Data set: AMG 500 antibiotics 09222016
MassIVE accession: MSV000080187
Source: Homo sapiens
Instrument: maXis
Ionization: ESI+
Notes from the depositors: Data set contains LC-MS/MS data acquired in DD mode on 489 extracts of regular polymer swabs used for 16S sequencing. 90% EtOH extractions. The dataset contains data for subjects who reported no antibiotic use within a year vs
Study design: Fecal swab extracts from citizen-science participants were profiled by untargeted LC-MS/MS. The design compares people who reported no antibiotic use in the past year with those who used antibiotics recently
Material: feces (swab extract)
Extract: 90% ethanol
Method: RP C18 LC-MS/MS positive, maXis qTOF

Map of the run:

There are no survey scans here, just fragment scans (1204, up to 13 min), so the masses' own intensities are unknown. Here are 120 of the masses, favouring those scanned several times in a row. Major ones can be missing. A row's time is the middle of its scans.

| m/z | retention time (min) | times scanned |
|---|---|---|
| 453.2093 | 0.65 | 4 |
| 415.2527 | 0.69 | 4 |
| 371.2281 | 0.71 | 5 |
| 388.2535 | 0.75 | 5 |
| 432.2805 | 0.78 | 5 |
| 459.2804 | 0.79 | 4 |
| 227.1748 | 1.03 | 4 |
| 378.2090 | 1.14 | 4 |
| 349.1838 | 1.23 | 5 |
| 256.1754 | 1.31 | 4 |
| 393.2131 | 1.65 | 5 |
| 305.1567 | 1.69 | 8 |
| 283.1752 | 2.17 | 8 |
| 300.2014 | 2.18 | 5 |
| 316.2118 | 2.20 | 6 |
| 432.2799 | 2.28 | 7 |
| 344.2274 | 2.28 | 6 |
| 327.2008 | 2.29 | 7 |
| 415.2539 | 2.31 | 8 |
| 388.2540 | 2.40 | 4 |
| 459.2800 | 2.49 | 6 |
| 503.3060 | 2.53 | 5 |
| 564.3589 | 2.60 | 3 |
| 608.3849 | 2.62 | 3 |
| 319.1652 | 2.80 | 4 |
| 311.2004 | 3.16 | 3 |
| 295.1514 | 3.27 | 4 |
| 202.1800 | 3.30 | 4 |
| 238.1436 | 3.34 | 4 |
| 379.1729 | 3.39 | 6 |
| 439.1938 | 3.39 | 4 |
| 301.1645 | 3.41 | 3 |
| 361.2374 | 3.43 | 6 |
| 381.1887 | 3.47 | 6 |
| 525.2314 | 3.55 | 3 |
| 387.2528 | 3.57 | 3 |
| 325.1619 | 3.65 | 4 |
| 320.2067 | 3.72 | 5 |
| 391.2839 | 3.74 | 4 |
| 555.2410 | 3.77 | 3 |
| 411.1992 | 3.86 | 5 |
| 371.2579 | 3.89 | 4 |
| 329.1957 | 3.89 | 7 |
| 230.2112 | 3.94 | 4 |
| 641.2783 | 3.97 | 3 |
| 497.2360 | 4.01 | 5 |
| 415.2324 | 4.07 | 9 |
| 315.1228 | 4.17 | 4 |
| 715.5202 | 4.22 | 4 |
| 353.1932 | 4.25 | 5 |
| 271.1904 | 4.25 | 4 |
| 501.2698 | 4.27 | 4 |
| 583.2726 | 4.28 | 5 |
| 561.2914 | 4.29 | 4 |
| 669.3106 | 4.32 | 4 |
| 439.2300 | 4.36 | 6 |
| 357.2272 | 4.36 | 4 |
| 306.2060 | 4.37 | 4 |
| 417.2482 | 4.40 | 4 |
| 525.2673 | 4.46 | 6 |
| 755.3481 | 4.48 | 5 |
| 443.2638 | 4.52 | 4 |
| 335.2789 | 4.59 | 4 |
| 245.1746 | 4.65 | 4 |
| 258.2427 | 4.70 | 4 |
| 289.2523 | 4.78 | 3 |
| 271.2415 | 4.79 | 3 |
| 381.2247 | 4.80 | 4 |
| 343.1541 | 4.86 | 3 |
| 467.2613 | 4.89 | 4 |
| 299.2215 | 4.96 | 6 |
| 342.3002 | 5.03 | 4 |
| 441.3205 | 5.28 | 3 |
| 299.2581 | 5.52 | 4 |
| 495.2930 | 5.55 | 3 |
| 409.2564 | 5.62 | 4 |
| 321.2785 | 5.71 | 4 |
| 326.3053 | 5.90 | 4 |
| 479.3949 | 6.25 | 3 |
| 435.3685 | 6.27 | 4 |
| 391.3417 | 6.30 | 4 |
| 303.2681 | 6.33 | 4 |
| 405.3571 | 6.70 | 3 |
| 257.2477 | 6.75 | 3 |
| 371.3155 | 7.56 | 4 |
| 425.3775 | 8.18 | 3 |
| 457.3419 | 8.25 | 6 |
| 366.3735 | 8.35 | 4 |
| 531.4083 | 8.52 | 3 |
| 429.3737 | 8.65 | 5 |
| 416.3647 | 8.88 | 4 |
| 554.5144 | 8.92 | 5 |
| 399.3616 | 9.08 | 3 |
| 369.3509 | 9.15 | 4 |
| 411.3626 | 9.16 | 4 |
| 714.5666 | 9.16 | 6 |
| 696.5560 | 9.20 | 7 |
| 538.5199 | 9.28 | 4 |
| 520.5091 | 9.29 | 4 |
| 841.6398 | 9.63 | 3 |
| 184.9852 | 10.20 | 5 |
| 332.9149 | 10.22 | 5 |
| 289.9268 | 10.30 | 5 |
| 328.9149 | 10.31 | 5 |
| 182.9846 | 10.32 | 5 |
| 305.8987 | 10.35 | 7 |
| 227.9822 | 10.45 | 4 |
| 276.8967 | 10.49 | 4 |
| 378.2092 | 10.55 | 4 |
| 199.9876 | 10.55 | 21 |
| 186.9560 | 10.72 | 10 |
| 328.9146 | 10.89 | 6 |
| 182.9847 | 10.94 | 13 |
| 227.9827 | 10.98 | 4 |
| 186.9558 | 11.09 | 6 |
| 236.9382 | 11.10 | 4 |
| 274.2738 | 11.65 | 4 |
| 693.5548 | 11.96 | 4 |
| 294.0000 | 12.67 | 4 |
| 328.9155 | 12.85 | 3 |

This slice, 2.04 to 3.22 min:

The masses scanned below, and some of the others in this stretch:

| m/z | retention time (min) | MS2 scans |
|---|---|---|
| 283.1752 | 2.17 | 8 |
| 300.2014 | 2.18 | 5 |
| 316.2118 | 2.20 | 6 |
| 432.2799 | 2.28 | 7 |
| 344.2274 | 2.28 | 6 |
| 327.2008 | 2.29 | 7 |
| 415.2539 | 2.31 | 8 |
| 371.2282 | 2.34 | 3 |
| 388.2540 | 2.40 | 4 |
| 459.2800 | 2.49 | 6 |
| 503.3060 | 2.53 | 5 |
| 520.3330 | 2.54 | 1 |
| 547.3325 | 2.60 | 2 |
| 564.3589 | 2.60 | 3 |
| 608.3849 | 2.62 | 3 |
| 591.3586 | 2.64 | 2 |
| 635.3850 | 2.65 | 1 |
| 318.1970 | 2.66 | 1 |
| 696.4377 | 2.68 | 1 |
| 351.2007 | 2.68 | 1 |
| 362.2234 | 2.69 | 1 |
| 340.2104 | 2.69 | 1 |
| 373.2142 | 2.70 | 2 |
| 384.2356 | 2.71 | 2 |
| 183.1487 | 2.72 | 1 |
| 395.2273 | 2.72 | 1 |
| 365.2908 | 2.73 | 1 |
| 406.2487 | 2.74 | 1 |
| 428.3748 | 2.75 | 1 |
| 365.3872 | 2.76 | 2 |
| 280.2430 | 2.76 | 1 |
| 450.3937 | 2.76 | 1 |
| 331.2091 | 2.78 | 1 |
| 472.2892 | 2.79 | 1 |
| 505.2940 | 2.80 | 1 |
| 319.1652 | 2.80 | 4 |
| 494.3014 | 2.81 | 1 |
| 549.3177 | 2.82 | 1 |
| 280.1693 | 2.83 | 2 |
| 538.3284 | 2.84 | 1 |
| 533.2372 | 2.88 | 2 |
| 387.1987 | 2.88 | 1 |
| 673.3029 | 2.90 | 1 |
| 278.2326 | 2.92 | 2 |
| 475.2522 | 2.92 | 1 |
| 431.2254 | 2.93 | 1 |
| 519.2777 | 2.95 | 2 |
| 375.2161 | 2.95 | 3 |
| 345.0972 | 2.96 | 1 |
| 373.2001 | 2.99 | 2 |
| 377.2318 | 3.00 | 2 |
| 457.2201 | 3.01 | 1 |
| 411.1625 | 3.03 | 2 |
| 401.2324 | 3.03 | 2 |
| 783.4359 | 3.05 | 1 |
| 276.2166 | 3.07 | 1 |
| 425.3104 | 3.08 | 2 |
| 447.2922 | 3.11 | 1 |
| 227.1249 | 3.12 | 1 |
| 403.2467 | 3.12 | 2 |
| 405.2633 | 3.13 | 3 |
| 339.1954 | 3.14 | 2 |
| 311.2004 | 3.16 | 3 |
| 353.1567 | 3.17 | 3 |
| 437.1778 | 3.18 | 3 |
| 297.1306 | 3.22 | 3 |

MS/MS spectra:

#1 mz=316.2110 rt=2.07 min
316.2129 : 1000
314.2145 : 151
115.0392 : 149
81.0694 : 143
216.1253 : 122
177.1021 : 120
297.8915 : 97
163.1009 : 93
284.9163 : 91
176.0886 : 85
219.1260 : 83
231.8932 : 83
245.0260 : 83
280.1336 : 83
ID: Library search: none. Formula: undetermined. Low-mass fragments fit 81.0694 C6H9+.

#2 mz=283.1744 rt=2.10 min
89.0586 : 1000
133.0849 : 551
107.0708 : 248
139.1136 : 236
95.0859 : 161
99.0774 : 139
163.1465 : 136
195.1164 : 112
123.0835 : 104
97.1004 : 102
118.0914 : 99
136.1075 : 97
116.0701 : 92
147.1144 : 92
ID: Tentatively Hexaethylene glycol, OCCOCCOCCOCCOCCOCCO (C12H26O7, [M+H]+). Estimated probability 0.56.
Chance of each structure for C12H26O7 [M+H]+: Hexaethylene glycol, OCCOCCOCCOCCOCCOCCO: 56%; none of these: 44%
Peak formulas, by exact mass: 133.0849 C6H13O3+; 97.1004 C7H13+; 95.0859 C7H11+; 89.0586 C4H9O2+

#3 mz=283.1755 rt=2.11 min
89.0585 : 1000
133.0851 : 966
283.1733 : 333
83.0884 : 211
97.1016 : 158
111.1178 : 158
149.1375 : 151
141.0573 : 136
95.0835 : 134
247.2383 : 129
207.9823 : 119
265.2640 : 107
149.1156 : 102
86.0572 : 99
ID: Tentatively Hexaethylene glycol, OCCOCCOCCOCCOCCOCCO (C12H26O7, [M+H]+). Estimated probability 0.56. Likely class: Organooxygen compounds.
Chance of each structure for C12H26O7 [M+H]+: Hexaethylene glycol, OCCOCCOCCOCCOCCOCCO: 56%; none of these: 44%
Peak formulas, by exact mass: 283.1733 precursor; 149.1156 C7H17O3+; 133.0851 C6H13O3+; 89.0585 C4H9O2+

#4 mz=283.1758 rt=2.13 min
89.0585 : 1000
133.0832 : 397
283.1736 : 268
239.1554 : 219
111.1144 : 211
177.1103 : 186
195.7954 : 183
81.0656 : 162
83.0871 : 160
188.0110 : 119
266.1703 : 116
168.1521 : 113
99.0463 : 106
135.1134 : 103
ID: Composition C12H27O7+; not identified further. This scan alone may not settle the call.

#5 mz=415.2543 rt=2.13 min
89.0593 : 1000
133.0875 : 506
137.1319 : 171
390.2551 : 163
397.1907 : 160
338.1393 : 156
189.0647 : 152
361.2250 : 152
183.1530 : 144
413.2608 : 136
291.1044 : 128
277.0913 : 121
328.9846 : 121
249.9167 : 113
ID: [M+H]+ of C18H38O10, probably Nonaethylene glycol, OCCOCCOCCOCCOCCOCCOCCOCCOCCO. Some main peaks are unassigned, so the spectrum may be mixed.

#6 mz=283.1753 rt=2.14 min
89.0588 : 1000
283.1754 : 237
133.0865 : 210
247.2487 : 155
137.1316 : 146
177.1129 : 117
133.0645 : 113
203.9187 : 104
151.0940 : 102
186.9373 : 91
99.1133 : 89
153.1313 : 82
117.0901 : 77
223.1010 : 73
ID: Tentatively Hexaethylene glycol, OCCOCCOCCOCCOCCOCCO (C12H26O7, [M+H]+). Estimated probability 0.56. Likely class: Organooxygen compounds.
Chance of each structure for C12H26O7 [M+H]+: Hexaethylene glycol, OCCOCCOCCOCCOCCOCCO: 56%; COC(COCCOCCOCCOCCO)OC: 3%; none of these: 41%
Peak formulas, by exact mass: 283.1754 precursor; 137.1316 C10H17+; 133.0645 C9H9O+; 117.0901 C6H13O2+; 89.0588 C4H9O2+

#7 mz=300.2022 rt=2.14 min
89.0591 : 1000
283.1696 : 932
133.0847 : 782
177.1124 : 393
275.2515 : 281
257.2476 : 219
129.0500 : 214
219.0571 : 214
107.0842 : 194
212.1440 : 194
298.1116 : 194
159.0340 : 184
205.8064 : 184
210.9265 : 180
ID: Appears at about the same time as scan 2, and together they fit one molecule, C12H26O7, as [M+H]+ there and [M+NH4]+ here. That would make the ion C12H30NO7+.

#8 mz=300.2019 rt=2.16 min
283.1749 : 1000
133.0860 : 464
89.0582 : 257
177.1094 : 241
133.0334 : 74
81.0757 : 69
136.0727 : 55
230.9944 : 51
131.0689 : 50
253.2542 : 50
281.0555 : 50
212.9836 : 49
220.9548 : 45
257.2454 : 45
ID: Comes out with scan 2, and together they fit one molecule, C12H26O7, as [M+H]+ there and [M+NH4]+ here. The ion is then C12H30NO7+.

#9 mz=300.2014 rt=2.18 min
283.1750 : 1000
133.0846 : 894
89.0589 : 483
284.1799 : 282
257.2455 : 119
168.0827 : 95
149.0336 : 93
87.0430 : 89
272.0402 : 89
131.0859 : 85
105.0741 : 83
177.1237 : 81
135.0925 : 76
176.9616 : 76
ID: Elutes with scan 2, and the two masses fit one molecule, C12H26O7, as [M+H]+ there and [M+NH4]+ here. So this ion is probably C12H30NO7+.

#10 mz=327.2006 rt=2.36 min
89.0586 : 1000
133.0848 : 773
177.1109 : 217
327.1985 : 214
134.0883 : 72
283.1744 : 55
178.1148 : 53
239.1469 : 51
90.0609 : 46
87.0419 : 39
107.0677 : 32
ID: Composition C14H31O8+; not identified further. Estimated probability 1.00.
Peak formulas, by exact mass: 327.1985 precursor; 283.1744 C12H27O7+; 239.1469 C10H23O6+; 177.1109 C8H17O4+; 133.0848 C6H13O3+; 89.0586 C4H9O2+

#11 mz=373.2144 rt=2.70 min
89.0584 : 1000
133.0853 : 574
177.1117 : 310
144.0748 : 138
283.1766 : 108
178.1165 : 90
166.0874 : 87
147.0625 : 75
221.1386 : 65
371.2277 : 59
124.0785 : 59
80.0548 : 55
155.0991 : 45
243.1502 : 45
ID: Probably not a sample metabolite as such: magnesium adduct ion, MgC11H33N4O8+. Estimated probability 0.58.

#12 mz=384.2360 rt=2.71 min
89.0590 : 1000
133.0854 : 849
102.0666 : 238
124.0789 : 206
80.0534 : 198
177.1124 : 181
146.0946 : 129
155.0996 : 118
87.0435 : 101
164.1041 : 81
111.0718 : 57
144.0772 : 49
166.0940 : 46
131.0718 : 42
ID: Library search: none. Formula: undetermined. Low-mass fragments fit 133.0854 C6H13O3+, 89.0590 C4H9O2+, 87.0435 C4H7O2+. Possible markers: 133.0854 (polyethylene glycol unit), 89.0590 (polyethylene glycol unit).

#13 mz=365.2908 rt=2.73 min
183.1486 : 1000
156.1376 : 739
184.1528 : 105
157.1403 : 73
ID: Composition C20H37N4O2+; not identified further. Estimated probability 0.97.
Peak formulas, by exact mass: 183.1486 C10H19N2O+; 156.1376 C9H18NO+

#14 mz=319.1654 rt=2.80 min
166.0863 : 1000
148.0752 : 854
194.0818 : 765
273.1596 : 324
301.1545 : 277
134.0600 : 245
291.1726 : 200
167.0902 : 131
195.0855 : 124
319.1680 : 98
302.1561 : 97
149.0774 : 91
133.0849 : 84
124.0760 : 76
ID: Composition C17H23N2O4+; not identified further. This scan alone may not settle the call.

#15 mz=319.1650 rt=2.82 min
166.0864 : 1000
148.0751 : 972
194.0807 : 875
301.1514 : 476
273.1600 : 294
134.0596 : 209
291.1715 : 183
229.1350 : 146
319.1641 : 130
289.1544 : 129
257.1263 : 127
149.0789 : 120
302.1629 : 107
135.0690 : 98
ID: Composition C17H23N2O4+; not identified further. This scan alone may not settle the call.

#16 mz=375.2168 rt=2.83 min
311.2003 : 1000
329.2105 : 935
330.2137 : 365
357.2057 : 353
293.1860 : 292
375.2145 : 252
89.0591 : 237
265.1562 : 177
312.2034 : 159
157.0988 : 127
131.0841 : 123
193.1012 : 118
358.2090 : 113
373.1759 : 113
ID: Composition C22H31O5+; not identified further.

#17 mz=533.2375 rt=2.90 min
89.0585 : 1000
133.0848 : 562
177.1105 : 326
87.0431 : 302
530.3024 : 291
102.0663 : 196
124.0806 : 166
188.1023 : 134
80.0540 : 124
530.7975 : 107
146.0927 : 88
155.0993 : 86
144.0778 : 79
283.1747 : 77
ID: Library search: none. Formula: undetermined. Low-mass fragments fit 89.0585 C4H9O2+, 87.0431 C4H7O2+. Possible markers: 89.0585 (polyethylene glycol unit).

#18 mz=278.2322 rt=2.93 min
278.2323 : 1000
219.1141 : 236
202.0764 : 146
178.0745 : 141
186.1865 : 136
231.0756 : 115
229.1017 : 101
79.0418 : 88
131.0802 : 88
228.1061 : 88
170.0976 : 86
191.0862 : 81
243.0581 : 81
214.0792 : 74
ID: Composition C14H32NO4+; not identified further. This scan alone may not settle the call.

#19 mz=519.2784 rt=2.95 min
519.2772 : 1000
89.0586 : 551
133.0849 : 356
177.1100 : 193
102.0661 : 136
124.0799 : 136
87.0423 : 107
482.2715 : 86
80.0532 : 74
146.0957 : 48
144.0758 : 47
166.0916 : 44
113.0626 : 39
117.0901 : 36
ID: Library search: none. Formula: undetermined. Low-mass fragments fit 146.0957 C10H12N+, 144.0758 C5H10N3O2+, 133.0849 C6H13O3+, 117.0901 C6H13O2+, 89.0586 C4H9O2+. Possible markers: 133.0849 (polyethylene glycol unit), 89.0586 (polyethylene glycol unit).

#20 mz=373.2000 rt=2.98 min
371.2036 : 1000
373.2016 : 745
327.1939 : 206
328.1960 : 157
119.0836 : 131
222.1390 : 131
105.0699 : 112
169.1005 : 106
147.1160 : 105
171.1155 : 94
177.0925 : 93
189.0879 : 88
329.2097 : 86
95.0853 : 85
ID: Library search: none. Formula: undetermined. Losses from the precursor: CH2O2 to 327.1939. Low-mass fragments fit 171.1155 C13H15+, 169.1005 C13H13+, 147.1160 C11H15+, 105.0699 C8H9+, 95.0853 C7H11+.

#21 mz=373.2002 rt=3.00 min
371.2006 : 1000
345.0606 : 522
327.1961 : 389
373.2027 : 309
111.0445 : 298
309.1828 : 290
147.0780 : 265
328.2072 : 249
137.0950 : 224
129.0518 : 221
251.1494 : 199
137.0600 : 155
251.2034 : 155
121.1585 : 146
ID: Ion formula probably C22H29O5+. Some main peaks are unassigned, so the spectrum may be mixed.

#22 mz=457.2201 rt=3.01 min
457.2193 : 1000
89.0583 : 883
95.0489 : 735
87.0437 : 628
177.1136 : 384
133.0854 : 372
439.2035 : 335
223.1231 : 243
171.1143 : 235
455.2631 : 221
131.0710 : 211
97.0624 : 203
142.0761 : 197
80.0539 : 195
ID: Ion formula probably C26H33O7+. This scan alone may not settle the call.

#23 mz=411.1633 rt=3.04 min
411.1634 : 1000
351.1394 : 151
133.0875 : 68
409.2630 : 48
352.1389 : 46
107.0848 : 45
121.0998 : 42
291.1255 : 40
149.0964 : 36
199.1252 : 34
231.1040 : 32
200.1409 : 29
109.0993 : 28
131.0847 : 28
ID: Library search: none. Formula: undetermined. Losses from the precursor: C2H4O2 to 351.1394. Low-mass fragments fit 131.0847 C10H11+, 121.0998 C9H13+, 107.0848 C8H11+.

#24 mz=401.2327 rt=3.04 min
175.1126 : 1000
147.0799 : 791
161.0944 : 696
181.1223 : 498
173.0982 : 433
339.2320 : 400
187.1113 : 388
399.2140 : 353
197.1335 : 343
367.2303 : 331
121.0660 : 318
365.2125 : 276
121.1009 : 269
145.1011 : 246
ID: Ion formula probably C24H33O5+.

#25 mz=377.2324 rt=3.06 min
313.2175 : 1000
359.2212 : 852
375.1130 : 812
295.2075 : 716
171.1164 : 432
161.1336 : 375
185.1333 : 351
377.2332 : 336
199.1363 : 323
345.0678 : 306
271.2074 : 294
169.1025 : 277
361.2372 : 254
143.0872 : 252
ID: Composition C22H33O5+; not identified further.

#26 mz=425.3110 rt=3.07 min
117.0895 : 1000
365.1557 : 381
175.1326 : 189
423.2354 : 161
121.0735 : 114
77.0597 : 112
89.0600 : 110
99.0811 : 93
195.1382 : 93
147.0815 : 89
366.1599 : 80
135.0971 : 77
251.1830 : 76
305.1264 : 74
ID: [M+H]+ of C21H44O8, probably PPG (7), CC(O)COC(C)COC(C)COC(C)COC(C)COC(C)COC(C)CO. Estimated probability 0.79. Likely class: Organooxygen compounds.
Chance of each structure for C21H44O8 [M+H]+: PPG (7), CC(O)COC(C)COC(C)COC(C)COC(C)COC(C)COC(C)CO: 79%; none of these: 21%
Peak formulas, by exact mass: 251.1830 C12H27O5+; 175.1326 C9H19O3+; 117.0895 C6H13O2+; 89.0600 C4H9O2+ (piece *COC(C)CO); 77.0597 C3H9O2+

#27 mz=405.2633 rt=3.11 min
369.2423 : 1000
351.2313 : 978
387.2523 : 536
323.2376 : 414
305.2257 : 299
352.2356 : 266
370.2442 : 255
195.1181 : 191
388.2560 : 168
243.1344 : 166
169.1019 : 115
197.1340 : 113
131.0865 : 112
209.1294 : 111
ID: Composition C24H37O5+; not identified further. This scan alone may not settle the call.

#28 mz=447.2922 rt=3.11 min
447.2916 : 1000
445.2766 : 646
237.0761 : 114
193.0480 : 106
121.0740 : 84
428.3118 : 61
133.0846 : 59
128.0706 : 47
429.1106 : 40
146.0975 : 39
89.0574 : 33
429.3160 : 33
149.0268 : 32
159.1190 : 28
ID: Elutes with scan 26, and the two masses fit one molecule, C21H44O8, as [M+H]+ there and [M+Na]+ here. The ion is then C21H44NaO8+.

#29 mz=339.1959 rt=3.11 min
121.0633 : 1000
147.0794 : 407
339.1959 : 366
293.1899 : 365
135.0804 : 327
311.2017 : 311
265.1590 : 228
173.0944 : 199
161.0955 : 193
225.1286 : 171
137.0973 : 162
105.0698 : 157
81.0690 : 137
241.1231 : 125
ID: Ion formula probably C22H27O3+. This scan alone may not settle the call. Estimated probability 0.88.
Chance of each structure: CC12CCC(=O)C=C1C=CC1C2C=CC2(C)C1CCC21CCC(=O)O1 as [M+H]+: 5%; CC1CC2C3CCC4=CC(=O)C=CC4(C)C3C=CC2(C)C1(O)C(=O)CO as [M+H-H2O]+: 3%; CC12C=CC(=O)C=C1CCC1C2C=CC2(C)C1CCC21CCC(=O)O1 as [M+H]+: 3%; none of these: 89%
Peak formulas, by exact mass: 339.1959 precursor; 173.0944 C12H13O+; 161.0955 C11H13O+; 147.0794 C10H11O+; 135.0804 C9H11O+; 121.0633 C8H9O+; 105.0698 C8H9+; 81.0690 C6H9+

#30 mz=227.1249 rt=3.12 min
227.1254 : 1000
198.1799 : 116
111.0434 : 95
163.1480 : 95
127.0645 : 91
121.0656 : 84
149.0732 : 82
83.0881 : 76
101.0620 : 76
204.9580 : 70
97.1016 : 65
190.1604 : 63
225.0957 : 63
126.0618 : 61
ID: Ion formula probably C10H20NaO4+. This spectrum alone may not be enough to confirm it.

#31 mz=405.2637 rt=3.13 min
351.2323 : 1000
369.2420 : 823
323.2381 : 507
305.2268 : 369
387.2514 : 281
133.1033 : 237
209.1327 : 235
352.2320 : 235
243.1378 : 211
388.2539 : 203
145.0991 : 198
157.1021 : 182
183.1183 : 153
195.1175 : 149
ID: Composition C24H37O5+; not identified further. This scan alone may not settle the call.

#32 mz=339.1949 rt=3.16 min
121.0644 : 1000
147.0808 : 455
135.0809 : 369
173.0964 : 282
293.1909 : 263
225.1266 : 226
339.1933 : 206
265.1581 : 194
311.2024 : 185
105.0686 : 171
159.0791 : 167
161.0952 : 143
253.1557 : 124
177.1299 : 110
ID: Composition C22H27O3+; not identified further. Another ion of the same compound would help confirm this. Estimated probability 0.94.
Peak formulas, by exact mass: 339.1933 precursor; 265.1581 C19H21O+; 225.1266 C16H17O+; 161.0952 C11H13O+; 159.0791 C11H11O+; 121.0644 C8H9O+; 105.0686 C8H9+

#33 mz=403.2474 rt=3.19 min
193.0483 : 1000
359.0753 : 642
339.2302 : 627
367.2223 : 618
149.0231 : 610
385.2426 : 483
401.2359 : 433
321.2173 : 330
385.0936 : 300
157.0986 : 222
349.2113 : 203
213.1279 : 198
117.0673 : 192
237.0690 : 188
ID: Composition C24H35O5+; not identified further.

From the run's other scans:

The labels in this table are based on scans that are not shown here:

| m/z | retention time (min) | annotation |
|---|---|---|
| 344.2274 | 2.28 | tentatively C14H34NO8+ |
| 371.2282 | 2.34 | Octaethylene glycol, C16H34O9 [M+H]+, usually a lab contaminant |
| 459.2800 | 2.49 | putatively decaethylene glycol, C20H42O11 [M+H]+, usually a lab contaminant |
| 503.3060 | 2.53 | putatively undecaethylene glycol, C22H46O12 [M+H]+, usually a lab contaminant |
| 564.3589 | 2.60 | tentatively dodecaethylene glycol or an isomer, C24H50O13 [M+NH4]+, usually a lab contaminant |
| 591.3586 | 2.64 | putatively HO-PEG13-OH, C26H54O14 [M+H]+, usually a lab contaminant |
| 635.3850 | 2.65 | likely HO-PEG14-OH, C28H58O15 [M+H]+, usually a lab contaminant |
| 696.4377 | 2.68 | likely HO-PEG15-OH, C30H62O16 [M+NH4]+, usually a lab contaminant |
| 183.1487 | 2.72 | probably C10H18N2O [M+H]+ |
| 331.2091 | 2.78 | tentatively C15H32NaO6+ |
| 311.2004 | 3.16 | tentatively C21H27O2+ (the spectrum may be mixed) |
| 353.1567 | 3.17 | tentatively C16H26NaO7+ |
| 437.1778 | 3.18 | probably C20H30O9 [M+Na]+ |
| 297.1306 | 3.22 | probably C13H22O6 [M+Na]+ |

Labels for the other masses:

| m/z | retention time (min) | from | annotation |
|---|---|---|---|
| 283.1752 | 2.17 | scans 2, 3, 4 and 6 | tentatively Hexaethylene glycol, C12H26O7 [M+H]+, usually a lab contaminant |
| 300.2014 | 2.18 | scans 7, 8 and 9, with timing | probably [M+NH4]+ of the molecule that gives 283.1752 (tentatively Hexaethylene glycol), usually a lab contaminant |
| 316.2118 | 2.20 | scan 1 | unlabelled |
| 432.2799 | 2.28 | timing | probably [M+NH4]+ of the molecule that gives 415.2539 (likely Nonaethylene glycol), usually a lab contaminant |
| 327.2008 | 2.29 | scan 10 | C14H31O8+, in a PEG-type series, so probably a contaminant |
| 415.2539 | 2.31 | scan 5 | likely Nonaethylene glycol, C18H38O10 [M+H]+ (the spectrum may be mixed), usually a lab contaminant |
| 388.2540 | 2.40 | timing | probably [M+NH4]+ of the molecule that gives 371.2282 (Octaethylene glycol), usually a lab contaminant |
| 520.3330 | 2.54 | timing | probably [M+NH4]+ of the molecule that gives 503.3060 (putatively undecaethylene glycol), usually a lab contaminant |
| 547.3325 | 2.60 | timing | probably [M+H]+ of the molecule that gives 564.3589 (tentatively dodecaethylene glycol or an isomer), usually a lab contaminant |
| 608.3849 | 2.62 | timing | probably [M+NH4]+ of the molecule that gives 591.3586 (putatively HO-PEG13-OH), usually a lab contaminant |
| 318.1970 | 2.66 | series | probably an ethoxylated polymer, one of a series 44.026 Da apart in neutral mass |
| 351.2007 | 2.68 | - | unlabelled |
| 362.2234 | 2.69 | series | probably an ethoxylated polymer, one of a series 44.026 Da apart in neutral mass |
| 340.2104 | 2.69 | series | probably an ethoxylated polymer, one of a series 44.026 Da apart in neutral mass |
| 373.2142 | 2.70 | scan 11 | probably a magnesium adduct ion |
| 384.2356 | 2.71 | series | probably an ethoxylated polymer, one of a series 44.026 Da apart in neutral mass |
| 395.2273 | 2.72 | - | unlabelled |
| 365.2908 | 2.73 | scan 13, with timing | probably [2M+H]+ of the molecule that gives 183.1487 (C10H18N2O) |
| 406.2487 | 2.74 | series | probably an ethoxylated polymer, one of a series 44.026 Da apart in neutral mass |
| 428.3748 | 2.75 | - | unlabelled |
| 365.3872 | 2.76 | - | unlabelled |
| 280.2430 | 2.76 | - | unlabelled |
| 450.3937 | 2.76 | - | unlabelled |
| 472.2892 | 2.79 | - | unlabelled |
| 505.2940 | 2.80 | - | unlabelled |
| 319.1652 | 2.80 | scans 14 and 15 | probably C17H23N2O4+ |
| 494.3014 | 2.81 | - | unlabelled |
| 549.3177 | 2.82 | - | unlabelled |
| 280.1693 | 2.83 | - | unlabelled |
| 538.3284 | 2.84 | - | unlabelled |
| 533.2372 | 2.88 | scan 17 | unlabelled |
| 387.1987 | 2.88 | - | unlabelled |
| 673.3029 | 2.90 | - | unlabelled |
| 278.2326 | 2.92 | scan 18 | probably C14H32NO4+ |
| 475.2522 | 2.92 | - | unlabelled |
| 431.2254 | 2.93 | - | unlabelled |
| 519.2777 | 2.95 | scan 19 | unlabelled |
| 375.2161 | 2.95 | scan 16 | probably C22H31O5+ |
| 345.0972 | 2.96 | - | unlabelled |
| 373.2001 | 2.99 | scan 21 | tentatively C22H29O5+ (the spectrum may be mixed) |
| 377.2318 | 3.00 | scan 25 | probably C22H33O5+ |
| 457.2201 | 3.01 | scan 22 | tentatively C26H33O7+ |
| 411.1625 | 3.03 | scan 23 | unlabelled |
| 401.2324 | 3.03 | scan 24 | tentatively C24H33O5+ |
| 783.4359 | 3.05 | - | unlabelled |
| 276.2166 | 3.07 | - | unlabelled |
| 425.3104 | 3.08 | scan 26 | likely PPG (7), C21H44O8 [M+H]+, usually a lab contaminant |
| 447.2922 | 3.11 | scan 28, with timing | probably [M+Na]+ of the molecule that gives 425.3104 (likely PPG (7)), usually a lab contaminant |
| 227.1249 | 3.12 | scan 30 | tentatively C10H20NaO4+ |
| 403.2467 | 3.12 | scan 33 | probably C24H35O5+ |
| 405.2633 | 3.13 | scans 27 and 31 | probably C24H37O5+ |
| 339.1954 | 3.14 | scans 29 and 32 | tentatively C22H27O3+ |

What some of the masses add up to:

- At 2.17 min, 2 masses probably come from one molecule, tentatively Hexaethylene glycol (C12H26O7), usually a lab contaminant: 283.1752 [M+H]+ and 300.2014 [M+NH4]+.
- At 2.31 min, 2 masses probably come from one molecule, likely Nonaethylene glycol (C18H38O10), usually a lab contaminant: 415.2539 [M+H]+ and 432.2799 [M+NH4]+.
- At 2.34 min, 2 masses probably come from one molecule, Octaethylene glycol (C16H34O9), usually a lab contaminant: 371.2282 [M+H]+ and 388.2540 [M+NH4]+.
- At 2.53 min, 2 masses probably come from one molecule, putatively undecaethylene glycol (C22H46O12), usually a lab contaminant: 503.3060 [M+H]+ and 520.3330 [M+NH4]+.
- At 2.60 min, 2 masses probably come from one molecule, tentatively dodecaethylene glycol or an isomer (C24H50O13), usually a lab contaminant: 564.3589 [M+NH4]+ and 547.3325 [M+H]+.
- At 2.64 min, 2 masses probably come from one molecule, putatively HO-PEG13-OH (C26H54O14), usually a lab contaminant: 591.3586 [M+H]+ and 608.3849 [M+NH4]+.
- At 2.72 min, 2 masses probably come from one molecule, C10H18N2O: 183.1487 [M+H]+ and 365.2908 [2M+H]+.
- At 3.08 min, 2 masses probably come from one molecule, likely PPG (7) (C21H44O8), usually a lab contaminant: 425.3104 [M+H]+ and 447.2922 [M+Na]+.